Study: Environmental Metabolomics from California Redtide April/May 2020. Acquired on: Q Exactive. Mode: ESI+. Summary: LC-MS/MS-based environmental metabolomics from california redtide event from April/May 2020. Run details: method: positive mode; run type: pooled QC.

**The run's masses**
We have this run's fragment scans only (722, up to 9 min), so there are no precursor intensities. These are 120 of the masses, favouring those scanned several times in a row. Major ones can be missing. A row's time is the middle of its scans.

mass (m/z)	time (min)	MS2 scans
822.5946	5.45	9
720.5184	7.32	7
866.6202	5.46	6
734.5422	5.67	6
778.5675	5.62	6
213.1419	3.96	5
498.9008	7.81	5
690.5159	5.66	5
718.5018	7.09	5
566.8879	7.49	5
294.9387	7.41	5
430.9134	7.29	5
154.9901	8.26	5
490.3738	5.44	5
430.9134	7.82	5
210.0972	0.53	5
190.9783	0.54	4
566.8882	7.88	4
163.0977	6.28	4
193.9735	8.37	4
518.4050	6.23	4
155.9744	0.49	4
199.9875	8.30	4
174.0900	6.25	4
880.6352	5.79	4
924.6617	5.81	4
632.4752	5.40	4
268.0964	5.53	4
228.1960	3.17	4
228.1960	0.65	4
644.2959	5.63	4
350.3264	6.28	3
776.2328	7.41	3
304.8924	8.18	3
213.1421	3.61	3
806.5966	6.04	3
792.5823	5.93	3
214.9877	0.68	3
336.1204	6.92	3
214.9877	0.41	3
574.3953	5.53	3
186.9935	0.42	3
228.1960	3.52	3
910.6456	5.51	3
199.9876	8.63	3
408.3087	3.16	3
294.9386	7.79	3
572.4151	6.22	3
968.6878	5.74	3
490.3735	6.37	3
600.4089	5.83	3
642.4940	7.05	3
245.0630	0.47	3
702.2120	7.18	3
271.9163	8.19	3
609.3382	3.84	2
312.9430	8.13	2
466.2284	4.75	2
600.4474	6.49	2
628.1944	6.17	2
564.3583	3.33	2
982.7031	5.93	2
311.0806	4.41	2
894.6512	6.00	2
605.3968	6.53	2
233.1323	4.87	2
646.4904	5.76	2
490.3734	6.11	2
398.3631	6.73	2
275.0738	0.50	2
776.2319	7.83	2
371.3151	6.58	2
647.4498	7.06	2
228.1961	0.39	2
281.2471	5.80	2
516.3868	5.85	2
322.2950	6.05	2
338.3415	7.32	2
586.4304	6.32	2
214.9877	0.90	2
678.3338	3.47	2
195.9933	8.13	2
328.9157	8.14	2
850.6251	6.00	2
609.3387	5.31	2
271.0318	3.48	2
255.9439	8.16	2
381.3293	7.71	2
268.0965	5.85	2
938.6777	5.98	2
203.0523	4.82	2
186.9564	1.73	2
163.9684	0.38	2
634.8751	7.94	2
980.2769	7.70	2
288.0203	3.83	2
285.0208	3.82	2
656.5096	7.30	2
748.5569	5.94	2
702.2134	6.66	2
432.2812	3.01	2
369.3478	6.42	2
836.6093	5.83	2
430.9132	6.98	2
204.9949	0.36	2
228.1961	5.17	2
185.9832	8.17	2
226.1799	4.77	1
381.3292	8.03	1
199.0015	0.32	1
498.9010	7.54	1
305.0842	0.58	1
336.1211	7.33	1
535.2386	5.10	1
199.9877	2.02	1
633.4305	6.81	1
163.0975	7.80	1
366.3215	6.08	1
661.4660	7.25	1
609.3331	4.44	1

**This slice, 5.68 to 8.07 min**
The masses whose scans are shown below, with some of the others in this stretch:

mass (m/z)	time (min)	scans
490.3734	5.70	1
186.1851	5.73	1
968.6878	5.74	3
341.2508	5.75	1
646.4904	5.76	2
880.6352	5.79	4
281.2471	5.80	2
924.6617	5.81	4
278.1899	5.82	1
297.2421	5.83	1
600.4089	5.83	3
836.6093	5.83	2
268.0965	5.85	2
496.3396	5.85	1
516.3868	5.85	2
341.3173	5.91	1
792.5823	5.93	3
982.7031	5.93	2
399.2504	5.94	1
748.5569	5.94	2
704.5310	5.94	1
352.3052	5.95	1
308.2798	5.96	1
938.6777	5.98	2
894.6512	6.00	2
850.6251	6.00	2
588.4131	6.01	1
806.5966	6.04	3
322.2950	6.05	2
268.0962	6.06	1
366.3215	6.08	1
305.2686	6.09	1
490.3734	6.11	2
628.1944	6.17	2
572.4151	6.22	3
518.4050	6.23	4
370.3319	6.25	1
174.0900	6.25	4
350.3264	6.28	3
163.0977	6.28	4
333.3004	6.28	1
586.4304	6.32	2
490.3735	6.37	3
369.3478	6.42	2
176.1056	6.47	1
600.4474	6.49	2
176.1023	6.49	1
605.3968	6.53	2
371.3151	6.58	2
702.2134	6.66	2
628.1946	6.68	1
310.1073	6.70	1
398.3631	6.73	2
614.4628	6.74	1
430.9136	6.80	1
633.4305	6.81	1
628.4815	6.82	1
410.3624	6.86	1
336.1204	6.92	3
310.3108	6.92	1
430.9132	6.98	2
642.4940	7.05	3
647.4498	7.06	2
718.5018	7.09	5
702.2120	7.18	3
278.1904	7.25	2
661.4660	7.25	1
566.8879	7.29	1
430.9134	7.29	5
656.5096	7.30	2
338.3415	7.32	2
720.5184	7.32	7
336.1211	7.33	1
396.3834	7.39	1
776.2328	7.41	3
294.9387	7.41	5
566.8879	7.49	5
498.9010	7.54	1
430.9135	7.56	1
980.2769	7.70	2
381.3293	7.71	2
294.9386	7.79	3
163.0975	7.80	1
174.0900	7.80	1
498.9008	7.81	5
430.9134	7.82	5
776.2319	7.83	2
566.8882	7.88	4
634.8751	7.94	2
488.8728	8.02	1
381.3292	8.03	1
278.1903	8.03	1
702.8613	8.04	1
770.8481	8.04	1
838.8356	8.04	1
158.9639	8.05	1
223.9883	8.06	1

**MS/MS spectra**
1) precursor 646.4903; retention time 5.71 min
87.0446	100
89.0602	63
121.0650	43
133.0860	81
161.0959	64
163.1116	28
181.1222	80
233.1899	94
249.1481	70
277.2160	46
Likely formula C35H64O9 ([M+NH4]+, ion C35H68NO9+). Estimated probability 0.92.
Peak formulas, by exact mass: m/z 277.2160 C18H29O2+; m/z 249.1481 C15H21O3+; m/z 233.1899 C16H25O+; m/z 181.1222 C11H17O2+; m/z 163.1116 C11H15O+; m/z 161.0959 C11H13O+; m/z 121.0650 C8H9O+; m/z 87.0446 C4H7O2+

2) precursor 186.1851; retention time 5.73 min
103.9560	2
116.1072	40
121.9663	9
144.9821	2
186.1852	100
Likely formula C11H23NO ([M+H]+, ion C11H24NO+). Estimated probability 0.98.
Peak formulas, by exact mass: m/z 186.1852 precursor; m/z 116.1072 C6H14NO+ (C5H10 lost)
Structure candidates for C11H23NO [M+H]+, most likely first: 4-methyl-N-(2-methylbutyl)pentanamide, CCC(C)CNC(=O)CCC(C)C: 18%; CCC(C)CNC(=O)C(C)C(C)C (in silico): 7%; N-[(2S)-2-methylbutyl]hexanamide, CCCCCC(=O)NCC(C)CC: 3%; other: 72%

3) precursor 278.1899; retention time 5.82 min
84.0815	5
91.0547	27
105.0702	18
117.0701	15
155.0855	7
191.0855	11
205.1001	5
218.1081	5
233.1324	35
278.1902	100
Composition C20H24N+; not identified further. Estimated probability 1.00.
Peak formulas, by exact mass: m/z 278.1902 precursor; m/z 233.1324 C18H17+ (C2H7N lost); m/z 191.0855 C15H11+ (C5H13N lost); m/z 155.0855 C12H11+ (C8H13N lost); m/z 117.0701 C9H9+ (C11H15N lost); m/z 105.0702 C8H9+ (C12H15N lost); m/z 91.0547 C7H7+ (C13H17N lost); m/z 84.0815 C5H10N+ (C15H14 lost)

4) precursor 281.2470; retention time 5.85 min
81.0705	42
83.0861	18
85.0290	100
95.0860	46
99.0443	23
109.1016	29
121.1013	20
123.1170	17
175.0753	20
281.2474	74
Likely formula C18H32O2 ([M+H]+, ion C18H33O2+). Estimated probability 0.79.
Peak formulas, by exact mass: m/z 281.2474 precursor; m/z 123.1170 C9H15+ (C9H18O2 lost); m/z 121.1013 C9H13+ (C9H20O2 lost); m/z 109.1016 C8H13+ (C10H20O2 lost); m/z 99.0443 C5H7O2+ (C13H26 lost); m/z 95.0860 C7H11+ (C11H22O2 lost); m/z 85.0290 C4H5O2+ (C14H28 lost); m/z 83.0861 C6H11+ (C12H22O2 lost); m/z 81.0705 C6H9+
Structure candidates for C18H32O2 [M+H]+, most likely first: CCCCCCCCCCCCC1CC(=O)C=C(C)O1 (in silico): 14%; 5,5-dihexylcyclohexane-1,3-dione, CCCCCCC1(CCCCCC)CC(=O)CC(=O)C1: 4%; other: 82%

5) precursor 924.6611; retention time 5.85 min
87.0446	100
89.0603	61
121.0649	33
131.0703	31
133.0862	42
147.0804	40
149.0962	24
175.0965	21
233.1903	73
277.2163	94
Best ion formula, uncertain: C48H94NO15+. Estimated probability 0.51.
Peak formulas, by exact mass: m/z 277.2163 C18H29O2+; m/z 233.1903 C16H25O+; m/z 175.0965 C8H15O4+; m/z 149.0962 C10H13O+; m/z 147.0804 C10H11O+; m/z 133.0862 C6H13O3+; m/z 131.0703 C6H11O3+; m/z 121.0649 C8H9O+; m/z 89.0603 C4H9O2+; m/z 87.0446 C4H7O2+

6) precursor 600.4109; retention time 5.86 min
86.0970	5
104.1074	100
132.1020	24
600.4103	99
Ranked ion formulas (unconfirmed): C32H58NO9+, score 0.81. Small ions: 104.1074 C5H14NO+, 86.0970 C5H12N+.

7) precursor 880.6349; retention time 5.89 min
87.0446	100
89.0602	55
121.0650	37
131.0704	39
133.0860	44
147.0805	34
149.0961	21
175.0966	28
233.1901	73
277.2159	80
Small ions: 89.0602 C4H9O2+, 87.0446 C4H7O2+.

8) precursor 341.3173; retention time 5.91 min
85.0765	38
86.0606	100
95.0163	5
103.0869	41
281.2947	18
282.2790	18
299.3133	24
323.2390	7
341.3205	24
Likely formula C20H40N2O2 ([M+H]+, ion C20H41N2O2+). Estimated probability 0.96.
Peak formulas, by exact mass: m/z 341.3205 precursor; m/z 282.2790 C18H36NO+ (C2H5NO lost); m/z 281.2947 C18H37N2+ (C2H4O2 lost); m/z 103.0869 C4H11N2O+; m/z 86.0606 C4H8NO+; m/z 85.0765 C4H9N2+
Structure candidates for C20H40N2O2 [M+H]+, most likely first: CCCCCCCCCCCCCCCC(=O)NCCNC(C)=O (in silico): 20%; other: 80%

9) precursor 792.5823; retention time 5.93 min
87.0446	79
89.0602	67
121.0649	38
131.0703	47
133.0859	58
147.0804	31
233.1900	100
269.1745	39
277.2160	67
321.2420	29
Likely formula C42H78O12 ([M+NH4]+, ion C42H82NO12+). Estimated probability 0.81.
Peak formulas, by exact mass: m/z 321.2420 C20H33O3+; m/z 277.2160 C18H29O2+; m/z 269.1745 C15H25O4+; m/z 233.1900 C16H25O+; m/z 147.0804 C10H11O+; m/z 131.0703 C6H11O3+; m/z 121.0649 C8H9O+; m/z 87.0446 C4H7O2+

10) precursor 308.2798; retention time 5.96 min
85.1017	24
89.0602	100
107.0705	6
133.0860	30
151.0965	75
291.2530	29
Tentatively 2-[2-(2-decoxyethoxy)ethoxy]ethanol, CCCCCCCCCCOCCOCCOCCO or a related isomer (C16H34O4, [M+NH4]+). Estimated probability 0.56. Likely class: Organooxygen compounds.
Peak formulas, by exact mass: m/z 291.2530 C16H35O4+ (NH3 lost); m/z 151.0965 C6H15O4+ (C10H23N lost); m/z 107.0705 C4H11O3+; m/z 85.1017 C6H13+

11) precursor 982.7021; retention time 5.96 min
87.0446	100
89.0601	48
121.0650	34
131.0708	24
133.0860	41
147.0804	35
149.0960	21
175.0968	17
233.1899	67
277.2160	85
Small ions: 131.0708 C6H11O3+, 89.0601 C4H9O2+, 87.0446 C4H7O2+.

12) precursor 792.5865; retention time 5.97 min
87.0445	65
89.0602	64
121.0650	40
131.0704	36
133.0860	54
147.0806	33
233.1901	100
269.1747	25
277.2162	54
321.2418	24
Likely formula C42H78O12 ([M+NH4]+, ion C42H82NO12+). Estimated probability 0.80.
Peak formulas, by exact mass: m/z 321.2418 C20H33O3+; m/z 277.2162 C18H29O2+; m/z 269.1747 C15H25O4+; m/z 233.1901 C16H25O+; m/z 147.0806 C10H11O+; m/z 131.0704 C6H11O3+; m/z 121.0650 C8H9O+; m/z 87.0445 C4H7O2+

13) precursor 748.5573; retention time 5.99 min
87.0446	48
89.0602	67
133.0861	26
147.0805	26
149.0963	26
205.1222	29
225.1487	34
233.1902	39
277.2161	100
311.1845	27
Likely formula C40H74O11 ([M+NH4]+, ion C40H78NO11+). Estimated probability 0.85.
Peak formulas, by exact mass: m/z 277.2161 C18H29O2+; m/z 233.1902 C16H25O+; m/z 225.1487 C13H21O3+; m/z 205.1222 C13H17O2+; m/z 149.0963 C10H13O+; m/z 147.0805 C10H11O+; m/z 87.0446 C4H7O2+

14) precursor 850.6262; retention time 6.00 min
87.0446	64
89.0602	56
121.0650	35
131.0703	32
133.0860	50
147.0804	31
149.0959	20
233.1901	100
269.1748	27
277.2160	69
Likely formula C45H84O13 ([M+NH4]+, ion C45H88NO13+). Estimated probability 0.89. Likely class: Phenol ethers.
Peak formulas, by exact mass: m/z 277.2160 C18H29O2+; m/z 269.1748 C15H25O4+; m/z 233.1901 C16H25O+; m/z 149.0959 C10H13O+; m/z 147.0804 C10H11O+; m/z 131.0703 C6H11O3+; m/z 121.0650 C8H9O+; m/z 87.0446 C4H7O2+

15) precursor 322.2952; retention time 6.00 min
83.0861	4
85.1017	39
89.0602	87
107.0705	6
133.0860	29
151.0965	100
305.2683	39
Tentatively 2-[2-(2-undecoxyethoxy)ethoxy]ethanol, CCCCCCCCCCCOCCOCCOCCO or a related isomer (C17H36O4, [M+NH4]+). Estimated probability 0.69. Likely class: Organooxygen compounds.
Peak formulas, by exact mass: m/z 305.2683 C17H37O4+ (NH3 lost); m/z 151.0965 C6H15O4+ (C11H25N lost); m/z 107.0705 C4H11O3+; m/z 85.1017 C6H13+; m/z 83.0861 C6H11+

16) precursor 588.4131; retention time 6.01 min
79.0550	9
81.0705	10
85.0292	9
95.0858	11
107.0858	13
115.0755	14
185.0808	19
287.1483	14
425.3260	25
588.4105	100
Ranked ion formulas (unconfirmed): C31H58NO9+, score 0.16. Small ions: 107.0858 C8H11+, 95.0858 C7H11+, 85.0292 C4H5O2+, 81.0705 C6H9+, 79.0550 C6H7+.

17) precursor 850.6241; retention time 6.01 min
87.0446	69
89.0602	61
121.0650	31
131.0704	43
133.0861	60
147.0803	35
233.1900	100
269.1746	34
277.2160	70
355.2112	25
Likely formula C45H84O13 ([M+NH4]+, ion C45H88NO13+). Estimated probability 0.89. Likely class: Phenol ethers.
Peak formulas, by exact mass: m/z 355.2112 C19H31O6+; m/z 277.2160 C18H29O2+; m/z 269.1746 C15H25O4+; m/z 233.1900 C16H25O+; m/z 147.0803 C10H11O+; m/z 131.0704 C6H11O3+; m/z 121.0650 C8H9O+; m/z 87.0446 C4H7O2+

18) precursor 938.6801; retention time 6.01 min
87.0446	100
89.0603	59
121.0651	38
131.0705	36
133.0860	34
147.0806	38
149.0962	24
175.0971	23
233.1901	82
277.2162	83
Small ions: 121.0651 C8H9O+, 89.0603 C4H9O2+, 87.0446 C4H7O2+.

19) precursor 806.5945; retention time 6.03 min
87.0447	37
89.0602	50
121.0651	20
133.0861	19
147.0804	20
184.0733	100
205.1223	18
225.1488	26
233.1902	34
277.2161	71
Small ions: 121.0651 C8H9O+, 89.0602 C4H9O2+, 87.0447 C4H7O2+.

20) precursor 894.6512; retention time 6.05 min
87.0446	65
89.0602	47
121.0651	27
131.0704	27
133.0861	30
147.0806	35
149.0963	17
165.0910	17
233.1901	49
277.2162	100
Small ions: 121.0651 C8H9O+, 89.0602 C4H9O2+, 87.0446 C4H7O2+.

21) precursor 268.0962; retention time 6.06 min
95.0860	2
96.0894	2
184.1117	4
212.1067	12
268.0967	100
Composition C16H14NO3+; not identified further. Estimated probability 0.92.
Peak formulas, by exact mass: m/z 268.0967 precursor; m/z 212.1067 C14H14NO+ (C2O2 lost); m/z 184.1117 C13H14N+ (C3O3 lost)

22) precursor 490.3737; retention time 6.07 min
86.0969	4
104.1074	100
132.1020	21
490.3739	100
[M+H]+ of C26H51NO7; probably LDGCC 16:0, CCCCCCCCCCCCCCCC(=O)OCC(O)COC(OCC[N+](C)(C)C)C(=O)[O-] or a near isomer. Estimated probability 0.84.
Peak formulas, by exact mass: m/z 490.3739 precursor; m/z 132.1020 C6H14NO2+; m/z 104.1074 C5H14NO+; m/z 86.0969 C5H12N+

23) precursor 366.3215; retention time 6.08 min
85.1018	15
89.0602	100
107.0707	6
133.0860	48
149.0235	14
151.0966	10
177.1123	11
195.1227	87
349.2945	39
Likely formula C19H40O5 ([M+NH4]+, ion C19H44NO5+). Estimated probability 0.99.
Peak formulas, by exact mass: m/z 349.2945 C19H41O5+ (NH3 lost); m/z 195.1227 C8H19O5+ (C11H25N lost); m/z 151.0966 C6H15O4+; m/z 107.0707 C4H11O3+; m/z 85.1018 C6H13+
Structure candidates for C19H40O5 [M+NH4]+, most likely first: 2-[2-[2-(2-undecoxyethoxy)ethoxy]ethoxy]ethanol, CCCCCCCCCCCOCCOCCOCCOCCO: 49%; other: 51%

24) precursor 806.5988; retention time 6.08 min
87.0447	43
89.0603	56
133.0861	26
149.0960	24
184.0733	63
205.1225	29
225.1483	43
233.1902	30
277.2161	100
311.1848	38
Small ions: 89.0603 C4H9O2+, 87.0447 C4H7O2+.

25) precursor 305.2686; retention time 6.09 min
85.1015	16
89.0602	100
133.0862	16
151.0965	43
Comes out with scan 15, and together they fit one molecule, C17H36O4, as [M+NH4]+ there and [M+H]+ here. That would make the ion C17H37O4+.
Peak formulas, by exact mass: m/z 151.0965 C6H15O4+ (C11H22 lost); m/z 85.1015 C6H13+

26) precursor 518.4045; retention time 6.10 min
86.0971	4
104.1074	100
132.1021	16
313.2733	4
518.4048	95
Composition C28H56NO7+; not identified further. Estimated probability 0.98.
Peak formulas, by exact mass: m/z 518.4048 precursor; m/z 313.2733 C19H37O3+; m/z 132.1021 C6H14NO2+; m/z 104.1074 C5H14NO+; m/z 86.0971 C5H12N+

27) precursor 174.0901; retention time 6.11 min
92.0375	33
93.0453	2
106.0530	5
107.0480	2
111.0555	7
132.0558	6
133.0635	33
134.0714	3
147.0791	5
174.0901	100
Precursor loses HCN to 147.0791. Small ions: 134.0714 C7H8N3+, 132.0558 C7H6N3+.

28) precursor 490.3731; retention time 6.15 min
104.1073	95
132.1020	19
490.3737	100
[M+H]+ of C26H51NO7; probably LDGCC 16:0, CCCCCCCCCCCCCCCC(=O)OCC(O)COC(OCC[N+](C)(C)C)C(=O)[O-] or a near isomer. Estimated probability 0.84.
Peak formulas, by exact mass: m/z 490.3737 precursor; m/z 132.1020 C6H14NO2+; m/z 104.1073 C5H14NO+

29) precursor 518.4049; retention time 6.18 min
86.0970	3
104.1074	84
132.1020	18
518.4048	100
Tentatively LDGCC 18:0, CCCCCCCCCCCCCCCCCC(=O)OCC(O)COC(OCC[N+](C)(C)C)C(=O)[O-] or a related isomer (C28H55NO7, [M+H]+). Estimated probability 0.61.
Peak formulas, by exact mass: m/z 518.4048 precursor; m/z 132.1020 C6H14NO2+; m/z 104.1074 C5H14NO+; m/z 86.0970 C5H12N+

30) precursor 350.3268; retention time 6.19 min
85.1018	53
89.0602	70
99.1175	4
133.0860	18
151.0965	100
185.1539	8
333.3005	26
Tentatively 2-[2-(2-tridecoxyethoxy)ethoxy]ethanol, CCCCCCCCCCCCCOCCOCCOCCO or a related isomer (C19H40O4, [M+NH4]+). Estimated probability 0.57.
Peak formulas, by exact mass: m/z 333.3005 C19H41O4+ (NH3 lost); m/z 185.1539 C11H21O2+; m/z 151.0965 C6H15O4+ (C13H29N lost); m/z 99.1175 C7H15+; m/z 85.1018 C6H13+

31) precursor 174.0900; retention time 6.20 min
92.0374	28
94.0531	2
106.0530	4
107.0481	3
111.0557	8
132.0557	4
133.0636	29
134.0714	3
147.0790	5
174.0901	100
Precursor loses HCN to 147.0790. Small ions: 134.0714 C7H8N3+, 132.0557 C7H6N3+.

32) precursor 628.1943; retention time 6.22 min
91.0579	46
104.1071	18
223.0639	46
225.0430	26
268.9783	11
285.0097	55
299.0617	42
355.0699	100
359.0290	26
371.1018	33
Reads as siloxane background ion. Estimated probability 0.95.

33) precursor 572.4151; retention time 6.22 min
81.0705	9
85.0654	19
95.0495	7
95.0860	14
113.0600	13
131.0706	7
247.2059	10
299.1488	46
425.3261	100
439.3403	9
Best ion formula, uncertain: C31H58NO8+.
Peak formulas, by exact mass: m/z 425.3261 C25H45O5+ (C6H13NO3 lost); m/z 299.1488 C15H23O6+; m/z 247.2059 C17H27O+; m/z 131.0706 C6H11O3+; m/z 113.0600 C6H9O2+; m/z 95.0860 C7H11+; m/z 95.0495 C6H7O+; m/z 85.0654 C5H9O+; m/z 81.0705 C6H9+

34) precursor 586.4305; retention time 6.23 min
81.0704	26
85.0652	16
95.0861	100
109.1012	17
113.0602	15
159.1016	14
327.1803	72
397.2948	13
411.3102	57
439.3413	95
Best ion formula, uncertain: C32H60NO8+.
Peak formulas, by exact mass: m/z 439.3413 C26H47O5+ (C6H13NO3 lost); m/z 411.3102 C24H43O5+ (C8H17NO3 lost); m/z 397.2948 C23H41O5+ (C9H19NO3 lost); m/z 327.1803 C17H27O6+; m/z 159.1016 C8H15O3+; m/z 113.0602 C6H9O2+; m/z 109.1012 C8H13+; m/z 95.0861 C7H11+; m/z 85.0652 C5H9O+; m/z 81.0704 C6H9+

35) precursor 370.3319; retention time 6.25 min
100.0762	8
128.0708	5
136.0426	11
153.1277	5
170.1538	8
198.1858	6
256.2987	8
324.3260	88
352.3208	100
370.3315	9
Likely formula C22H43NO3 ([M+H]+, ion C22H44NO3+). Estimated probability 0.97.
Peak formulas, by exact mass: m/z 370.3315 precursor; m/z 352.3208 C22H42NO2+ (H2O lost); m/z 324.3260 C21H42NO+ (CH2O2 lost); m/z 198.1858 C12H24NO+ (C10H20O2 lost); m/z 170.1538 C10H20NO+; m/z 153.1277 C10H17O+; m/z 128.0708 C6H10NO2+; m/z 100.0762 C5H10NO+
Structure candidates for C22H43NO3 [M+H]+, most likely first: CCCCCCCCCCCCCCCCCNC(=O)CCCC(=O)O (in silico): 10%; CCCCCCCCCCCCCCCCN(C)C(=O)CCCC(=O)O (in silico): 3%; other: 87%

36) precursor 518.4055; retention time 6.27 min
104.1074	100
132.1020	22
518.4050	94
Tentatively LDGCC 18:0, CCCCCCCCCCCCCCCCCC(=O)OCC(O)COC(OCC[N+](C)(C)C)C(=O)[O-] or a related isomer (C28H55NO7, [M+H]+). Estimated probability 0.61.
Peak formulas, by exact mass: m/z 518.4050 precursor; m/z 132.1020 C6H14NO2+; m/z 104.1074 C5H14NO+

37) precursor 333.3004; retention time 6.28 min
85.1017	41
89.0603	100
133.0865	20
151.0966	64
Appears at about the same time as scan 30, and the two masses fit one molecule, C19H40O4, as [M+NH4]+ there and [M+H]+ here. Tentatively 2-[2-(2-tridecoxyethoxy)ethoxy]ethanol, CCCCCCCCCCCCCOCCOCCOCCO or a related isomer (C19H40O4, [M+H]+). Estimated probability 0.62.
Peak formulas, by exact mass: m/z 151.0966 C6H15O4+ (C13H26 lost); m/z 85.1017 C6H13+

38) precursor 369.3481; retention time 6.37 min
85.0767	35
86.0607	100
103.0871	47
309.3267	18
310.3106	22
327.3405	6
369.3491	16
Likely formula C22H44N2O2 ([M+H]+, ion C22H45N2O2+). Estimated probability 0.98.
Peak formulas, by exact mass: m/z 369.3491 precursor; m/z 310.3106 C20H40NO+ (C2H5NO lost); m/z 309.3267 C20H41N2+ (C2H4O2 lost); m/z 103.0871 C4H11N2O+; m/z 86.0607 C4H8NO+; m/z 85.0767 C4H9N2+
Structure candidates for C22H44N2O2 [M+H]+, most likely first: CCCCCCCCCCCCCCCCCC(=O)NCCNC(C)=O (in silico): 17%; other: 83%

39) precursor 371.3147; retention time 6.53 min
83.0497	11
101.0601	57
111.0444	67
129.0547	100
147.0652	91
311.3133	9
C22H42O4, [M+H]+: Di(2-ethylhexyl) adipate or an isomer (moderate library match). O(CC(CC)CCCC)C(=O)CCCCC(=O)OCC(CC)CCCC.
Peak formulas, by exact mass: m/z 147.0652 C6H11O4+; m/z 129.0547 C6H9O3+; m/z 111.0444 C6H7O2+; m/z 101.0601 C5H9O2+; m/z 83.0497 C5H7O+

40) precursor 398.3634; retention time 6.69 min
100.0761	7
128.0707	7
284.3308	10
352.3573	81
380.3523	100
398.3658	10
Likely formula C24H47NO3 ([M+H]+, ion C24H48NO3+). Estimated probability 0.99. Likely class: Fatty Acyls.
Peak formulas, by exact mass: m/z 398.3658 precursor; m/z 380.3523 C24H46NO2+ (H2O lost); m/z 352.3573 C23H46NO+ (CH2O2 lost); m/z 284.3308 C19H42N+ (C5H6O3 lost); m/z 128.0707 C6H10NO2+; m/z 100.0761 C5H10NO+
Structure candidates for C24H47NO3 [M+H]+, most likely first: CCCCCCCCCCCCCCCCCCN(C)C(=O)CCCC(=O)O (in silico): 23%; other: 77%

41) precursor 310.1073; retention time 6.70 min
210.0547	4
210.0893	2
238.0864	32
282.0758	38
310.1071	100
Best ion formula, uncertain: C18H16NO4+. Estimated probability 0.58.
Peak formulas, by exact mass: m/z 310.1071 precursor; m/z 282.0758 C16H12NO4+ (C2H4 lost); m/z 238.0864 C15H12NO2+ (C3H4O2 lost); m/z 210.0547 C13H8NO2+ (C5H8O2 lost)

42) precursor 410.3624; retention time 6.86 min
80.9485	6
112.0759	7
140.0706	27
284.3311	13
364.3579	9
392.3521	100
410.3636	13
Likely formula C25H47NO3 ([M+H]+, ion C25H48NO3+). Estimated probability 0.99.
Peak formulas, by exact mass: m/z 410.3636 precursor; m/z 392.3521 C25H46NO2+ (H2O lost); m/z 364.3579 C24H46NO+ (CH2O2 lost); m/z 284.3311 C19H42N+ (C6H6O3 lost); m/z 140.0706 C7H10NO2+; m/z 112.0759 C6H10NO+

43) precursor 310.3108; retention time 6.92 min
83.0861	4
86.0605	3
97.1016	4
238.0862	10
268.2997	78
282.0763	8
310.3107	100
Composition C20H40NO+; not identified further. Estimated probability 0.99.
Peak formulas, by exact mass: m/z 310.3107 precursor; m/z 268.2997 C18H38N+ (C2H2O lost); m/z 97.1016 C7H13+; m/z 86.0605 C4H8NO+; m/z 83.0861 C6H11+
Structure candidates for C20H39NO [M+H]+, most likely first: N-[(Z)-octadec-9-enyl]acetamide, CCCCCCCCC=CCCCCCCCCNC(C)=O: 42%; other: 58%

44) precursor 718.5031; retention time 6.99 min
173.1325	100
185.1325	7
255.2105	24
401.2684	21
Likely formula C45H64O6 ([M+NH4]+, ion C45H68NO6+). Estimated probability 0.99.
Peak formulas, by exact mass: m/z 401.2684 C25H37O4+; m/z 255.2105 C19H27+; m/z 185.1325 C14H17+; m/z 173.1325 C13H17+
Structure candidates for C45H64O6 [M+NH4]+, most likely first: CC(C)c1ccc2c(c1)CCC1C(C)(C(=O)OCC(CO)(CO)COC(=O)C3(C)CCCC4(C)c5ccc(C(C)C)cc5CCC34)CCCC21C: 47%; CC(C)c1ccc2c(c1)CCC1CC(C)(C(=O)OCC(CO)(CO)COC(=O)C3(C)CCC4(C)c5ccc(C(C)C)cc5CCC4C3)CCC21C: 10%; CC(C)c1ccc2c(c1)CCC1C(C)C(C(=O)OCC(CO)(CO)COC(=O)C3(C)CCCC4(C)c5ccc(C(C)C)cc5CCC34)CCC21C: 6%; other: 37%

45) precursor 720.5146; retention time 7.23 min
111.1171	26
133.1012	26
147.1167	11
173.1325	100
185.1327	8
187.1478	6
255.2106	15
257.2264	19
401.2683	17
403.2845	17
Likely formula C45H66O6 ([M+NH4]+, ion C45H70NO6+). Estimated probability 0.98.
Peak formulas, by exact mass: m/z 403.2845 C25H39O4+; m/z 401.2683 C25H37O4+; m/z 257.2264 C19H29+; m/z 255.2106 C19H27+; m/z 187.1478 C14H19+; m/z 185.1327 C14H17+; m/z 173.1325 C13H17+; m/z 147.1167 C11H15+; m/z 133.1012 C10H13+; m/z 111.1171 C8H15+
Structure candidates for C45H66O6 [M+NH4]+, most likely first: CC(C)C1=CCC2C(=C1)CCC1C(C)(C(=O)OCC(CO)(CO)COC(=O)C3(C)CCCC4(C)c5ccc(C(C)C)cc5CCC34)CCCC21C (in silico): 10%; other: 90%

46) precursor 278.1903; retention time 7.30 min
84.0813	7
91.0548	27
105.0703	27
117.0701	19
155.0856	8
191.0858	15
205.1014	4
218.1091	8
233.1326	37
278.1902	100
[M+H]+, C20H23N, CN(C)CCC=C1c2ccccc2CCc2ccccc21, Amitriptyline [level 2].
Peak formulas, by exact mass: m/z 278.1902 precursor; m/z 233.1326 C18H17+ (C2H7N lost); m/z 218.1091 C17H14+•; m/z 205.1014 C16H13+ from *C=C1c2ccccc2CCc2ccccc21; m/z 191.0858 C15H11+ (C5H13N lost); m/z 155.0856 C12H11+ (C8H13N lost); m/z 117.0701 C9H9+ (C11H15N lost); m/z 105.0703 C8H9+ (C12H15N lost); m/z 91.0548 C7H7+ benzyl/tropylium; m/z 84.0813 C5H10N+ (C15H14 lost)

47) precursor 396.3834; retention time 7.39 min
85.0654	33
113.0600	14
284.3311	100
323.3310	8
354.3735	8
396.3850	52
Likely formula C25H49NO2 ([M+H]+, ion C25H50NO2+). Estimated probability 0.96.
Peak formulas, by exact mass: m/z 396.3850 precursor; m/z 354.3735 C23H48NO+ (C2H2O lost); m/z 323.3310 C22H43O+ (C3H7NO lost); m/z 284.3311 C19H42N+ (C6H8O2 lost); m/z 113.0600 C6H9O2+; m/z 85.0654 C5H9O+
Structure candidates for C25H49NO2 [M+H]+, most likely first: CCCCCCCCCCCCCCCCCCCNC(=O)CCCC(C)=O (in silico): 16%; other: 84%

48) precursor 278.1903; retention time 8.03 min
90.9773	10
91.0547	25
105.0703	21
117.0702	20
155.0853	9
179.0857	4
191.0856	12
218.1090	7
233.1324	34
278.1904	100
Putatively Amitriptyline (C20H23N, [M+H]+): c1ccc2c(c1)CCc1ccccc1C2=CCCN(C)C.
Peak formulas, by exact mass: m/z 278.1904 precursor; m/z 233.1324 C18H17+ (C2H7N lost); m/z 218.1090 C17H14+•; m/z 191.0856 C15H11+ (C5H13N lost); m/z 179.0857 C14H11+ (C6H13N lost); m/z 155.0853 C12H11+ (C8H13N lost); m/z 117.0702 C9H9+ (C11H15N lost); m/z 105.0703 C8H9+ (C12H15N lost); m/z 91.0547 C7H7+ benzyl/tropylium

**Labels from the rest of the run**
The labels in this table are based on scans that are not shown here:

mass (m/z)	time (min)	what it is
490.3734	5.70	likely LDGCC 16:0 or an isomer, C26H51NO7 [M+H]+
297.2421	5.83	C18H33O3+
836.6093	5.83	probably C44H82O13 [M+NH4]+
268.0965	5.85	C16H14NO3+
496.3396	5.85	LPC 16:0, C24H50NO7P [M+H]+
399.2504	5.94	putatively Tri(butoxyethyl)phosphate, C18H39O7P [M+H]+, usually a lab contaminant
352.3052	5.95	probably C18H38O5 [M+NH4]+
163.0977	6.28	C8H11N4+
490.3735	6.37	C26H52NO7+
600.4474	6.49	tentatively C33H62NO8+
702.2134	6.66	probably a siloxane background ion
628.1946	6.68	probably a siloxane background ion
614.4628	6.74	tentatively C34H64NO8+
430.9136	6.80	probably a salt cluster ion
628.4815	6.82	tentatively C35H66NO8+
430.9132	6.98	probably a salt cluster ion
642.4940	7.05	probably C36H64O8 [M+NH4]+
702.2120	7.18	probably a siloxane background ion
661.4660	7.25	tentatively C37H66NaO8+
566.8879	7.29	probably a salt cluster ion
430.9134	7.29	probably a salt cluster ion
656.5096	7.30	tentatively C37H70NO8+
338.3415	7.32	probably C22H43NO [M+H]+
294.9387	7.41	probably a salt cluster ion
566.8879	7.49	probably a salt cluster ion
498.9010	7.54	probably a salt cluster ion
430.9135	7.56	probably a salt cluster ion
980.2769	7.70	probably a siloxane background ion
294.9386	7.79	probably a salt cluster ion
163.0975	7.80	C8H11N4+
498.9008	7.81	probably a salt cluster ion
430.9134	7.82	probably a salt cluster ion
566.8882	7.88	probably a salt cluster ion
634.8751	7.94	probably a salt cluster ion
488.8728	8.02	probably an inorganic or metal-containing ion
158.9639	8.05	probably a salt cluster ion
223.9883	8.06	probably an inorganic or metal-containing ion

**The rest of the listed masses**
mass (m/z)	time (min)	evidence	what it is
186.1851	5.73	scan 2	probably C11H23NO [M+H]+
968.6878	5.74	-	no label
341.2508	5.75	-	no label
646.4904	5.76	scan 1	probably C35H64O9 [M+NH4]+
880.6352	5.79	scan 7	no label
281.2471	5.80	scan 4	probably C18H32O2 [M+H]+
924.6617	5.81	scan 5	tentatively C48H94NO15+
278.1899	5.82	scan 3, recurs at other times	C20H24N+ (perhaps background, or a peak's tail)
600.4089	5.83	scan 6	no label
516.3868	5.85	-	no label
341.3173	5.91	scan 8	probably C20H40N2O2 [M+H]+
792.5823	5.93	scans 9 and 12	probably C42H78O12 [M+NH4]+
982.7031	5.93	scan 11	no label
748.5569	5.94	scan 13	probably C40H74O11 [M+NH4]+
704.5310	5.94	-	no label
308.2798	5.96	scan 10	tentatively 2-[2-(2-decoxyethoxy)ethoxy]ethanol or an isomer, C16H34O4 [M+NH4]+, usually a lab contaminant
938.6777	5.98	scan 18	no label
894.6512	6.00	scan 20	no label
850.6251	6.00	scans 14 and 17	probably C45H84O13 [M+NH4]+
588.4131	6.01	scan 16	no label
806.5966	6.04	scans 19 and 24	no label
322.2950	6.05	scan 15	tentatively 2-[2-(2-undecoxyethoxy)ethoxy]ethanol or an isomer, C17H36O4 [M+NH4]+, usually a lab contaminant
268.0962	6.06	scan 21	C16H14NO3+
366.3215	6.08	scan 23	probably C19H40O5 [M+NH4]+
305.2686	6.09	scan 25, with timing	probably [M+H]+ of the molecule that gives 322.2950 (tentatively 2-[2-(2-undecoxyethoxy)ethoxy]ethanol or an isomer), usually a lab contaminant
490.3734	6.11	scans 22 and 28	likely LDGCC 16:0 or an isomer, C26H51NO7 [M+H]+
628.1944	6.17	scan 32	probably a siloxane background ion
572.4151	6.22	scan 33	tentatively C31H58NO8+
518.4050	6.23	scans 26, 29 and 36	tentatively LDGCC 18:0 or an isomer, C28H55NO7 [M+H]+
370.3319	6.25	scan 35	probably C22H43NO3 [M+H]+
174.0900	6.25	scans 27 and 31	no label
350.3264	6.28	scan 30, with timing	probably [M+NH4]+ of the molecule that gives 333.3004 (tentatively 2-[2-(2-tridecoxyethoxy)ethoxy]ethanol or an isomer), usually a lab contaminant
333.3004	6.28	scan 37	tentatively 2-[2-(2-tridecoxyethoxy)ethoxy]ethanol or an isomer, C19H40O4 [M+H]+, usually a lab contaminant
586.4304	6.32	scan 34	tentatively C32H60NO8+
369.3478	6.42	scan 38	probably C22H44N2O2 [M+H]+
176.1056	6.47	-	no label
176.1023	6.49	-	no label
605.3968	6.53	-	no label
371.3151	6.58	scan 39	tentatively Di(2-ethylhexyl) adipate or an isomer, C22H42O4 [M+H]+, usually a lab contaminant
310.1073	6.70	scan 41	tentatively C18H16NO4+
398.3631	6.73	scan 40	probably C24H47NO3 [M+H]+
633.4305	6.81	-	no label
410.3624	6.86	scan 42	probably C25H47NO3 [M+H]+
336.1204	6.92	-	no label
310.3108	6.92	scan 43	C20H40NO+
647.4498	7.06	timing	probably [M+Na]+ of the molecule that gives 642.4940 (C36H64O8)
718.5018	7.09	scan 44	probably C45H64O6 [M+NH4]+
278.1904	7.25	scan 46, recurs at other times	putatively Amitriptyline, C20H23N [M+H]+ (perhaps background, or a peak's tail)
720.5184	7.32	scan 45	probably C45H66O6 [M+NH4]+
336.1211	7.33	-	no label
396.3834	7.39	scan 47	probably C25H49NO2 [M+H]+
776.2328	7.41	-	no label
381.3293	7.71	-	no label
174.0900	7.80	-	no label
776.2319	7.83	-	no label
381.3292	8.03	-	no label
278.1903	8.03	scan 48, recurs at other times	putatively Amitriptyline, C20H23N [M+H]+ (perhaps background, or a peak's tail)
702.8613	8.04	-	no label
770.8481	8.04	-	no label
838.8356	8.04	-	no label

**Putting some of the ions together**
- At 6.05 min, 2 masses probably come from one molecule, tentatively 2-[2-(2-undecoxyethoxy)ethoxy]ethanol or an isomer (C17H36O4), usually a lab contaminant: 322.2950 [M+NH4]+ and 305.2686 [M+H]+.
- At 6.28 min, 2 masses probably come from one molecule, tentatively 2-[2-(2-tridecoxyethoxy)ethoxy]ethanol or an isomer (C19H40O4), usually a lab contaminant: 333.3004 [M+H]+ and 350.3264 [M+NH4]+.
- At 7.05 min, 2 masses probably come from one molecule, C36H64O8: 642.4940 [M+NH4]+ and 647.4498 [M+Na]+.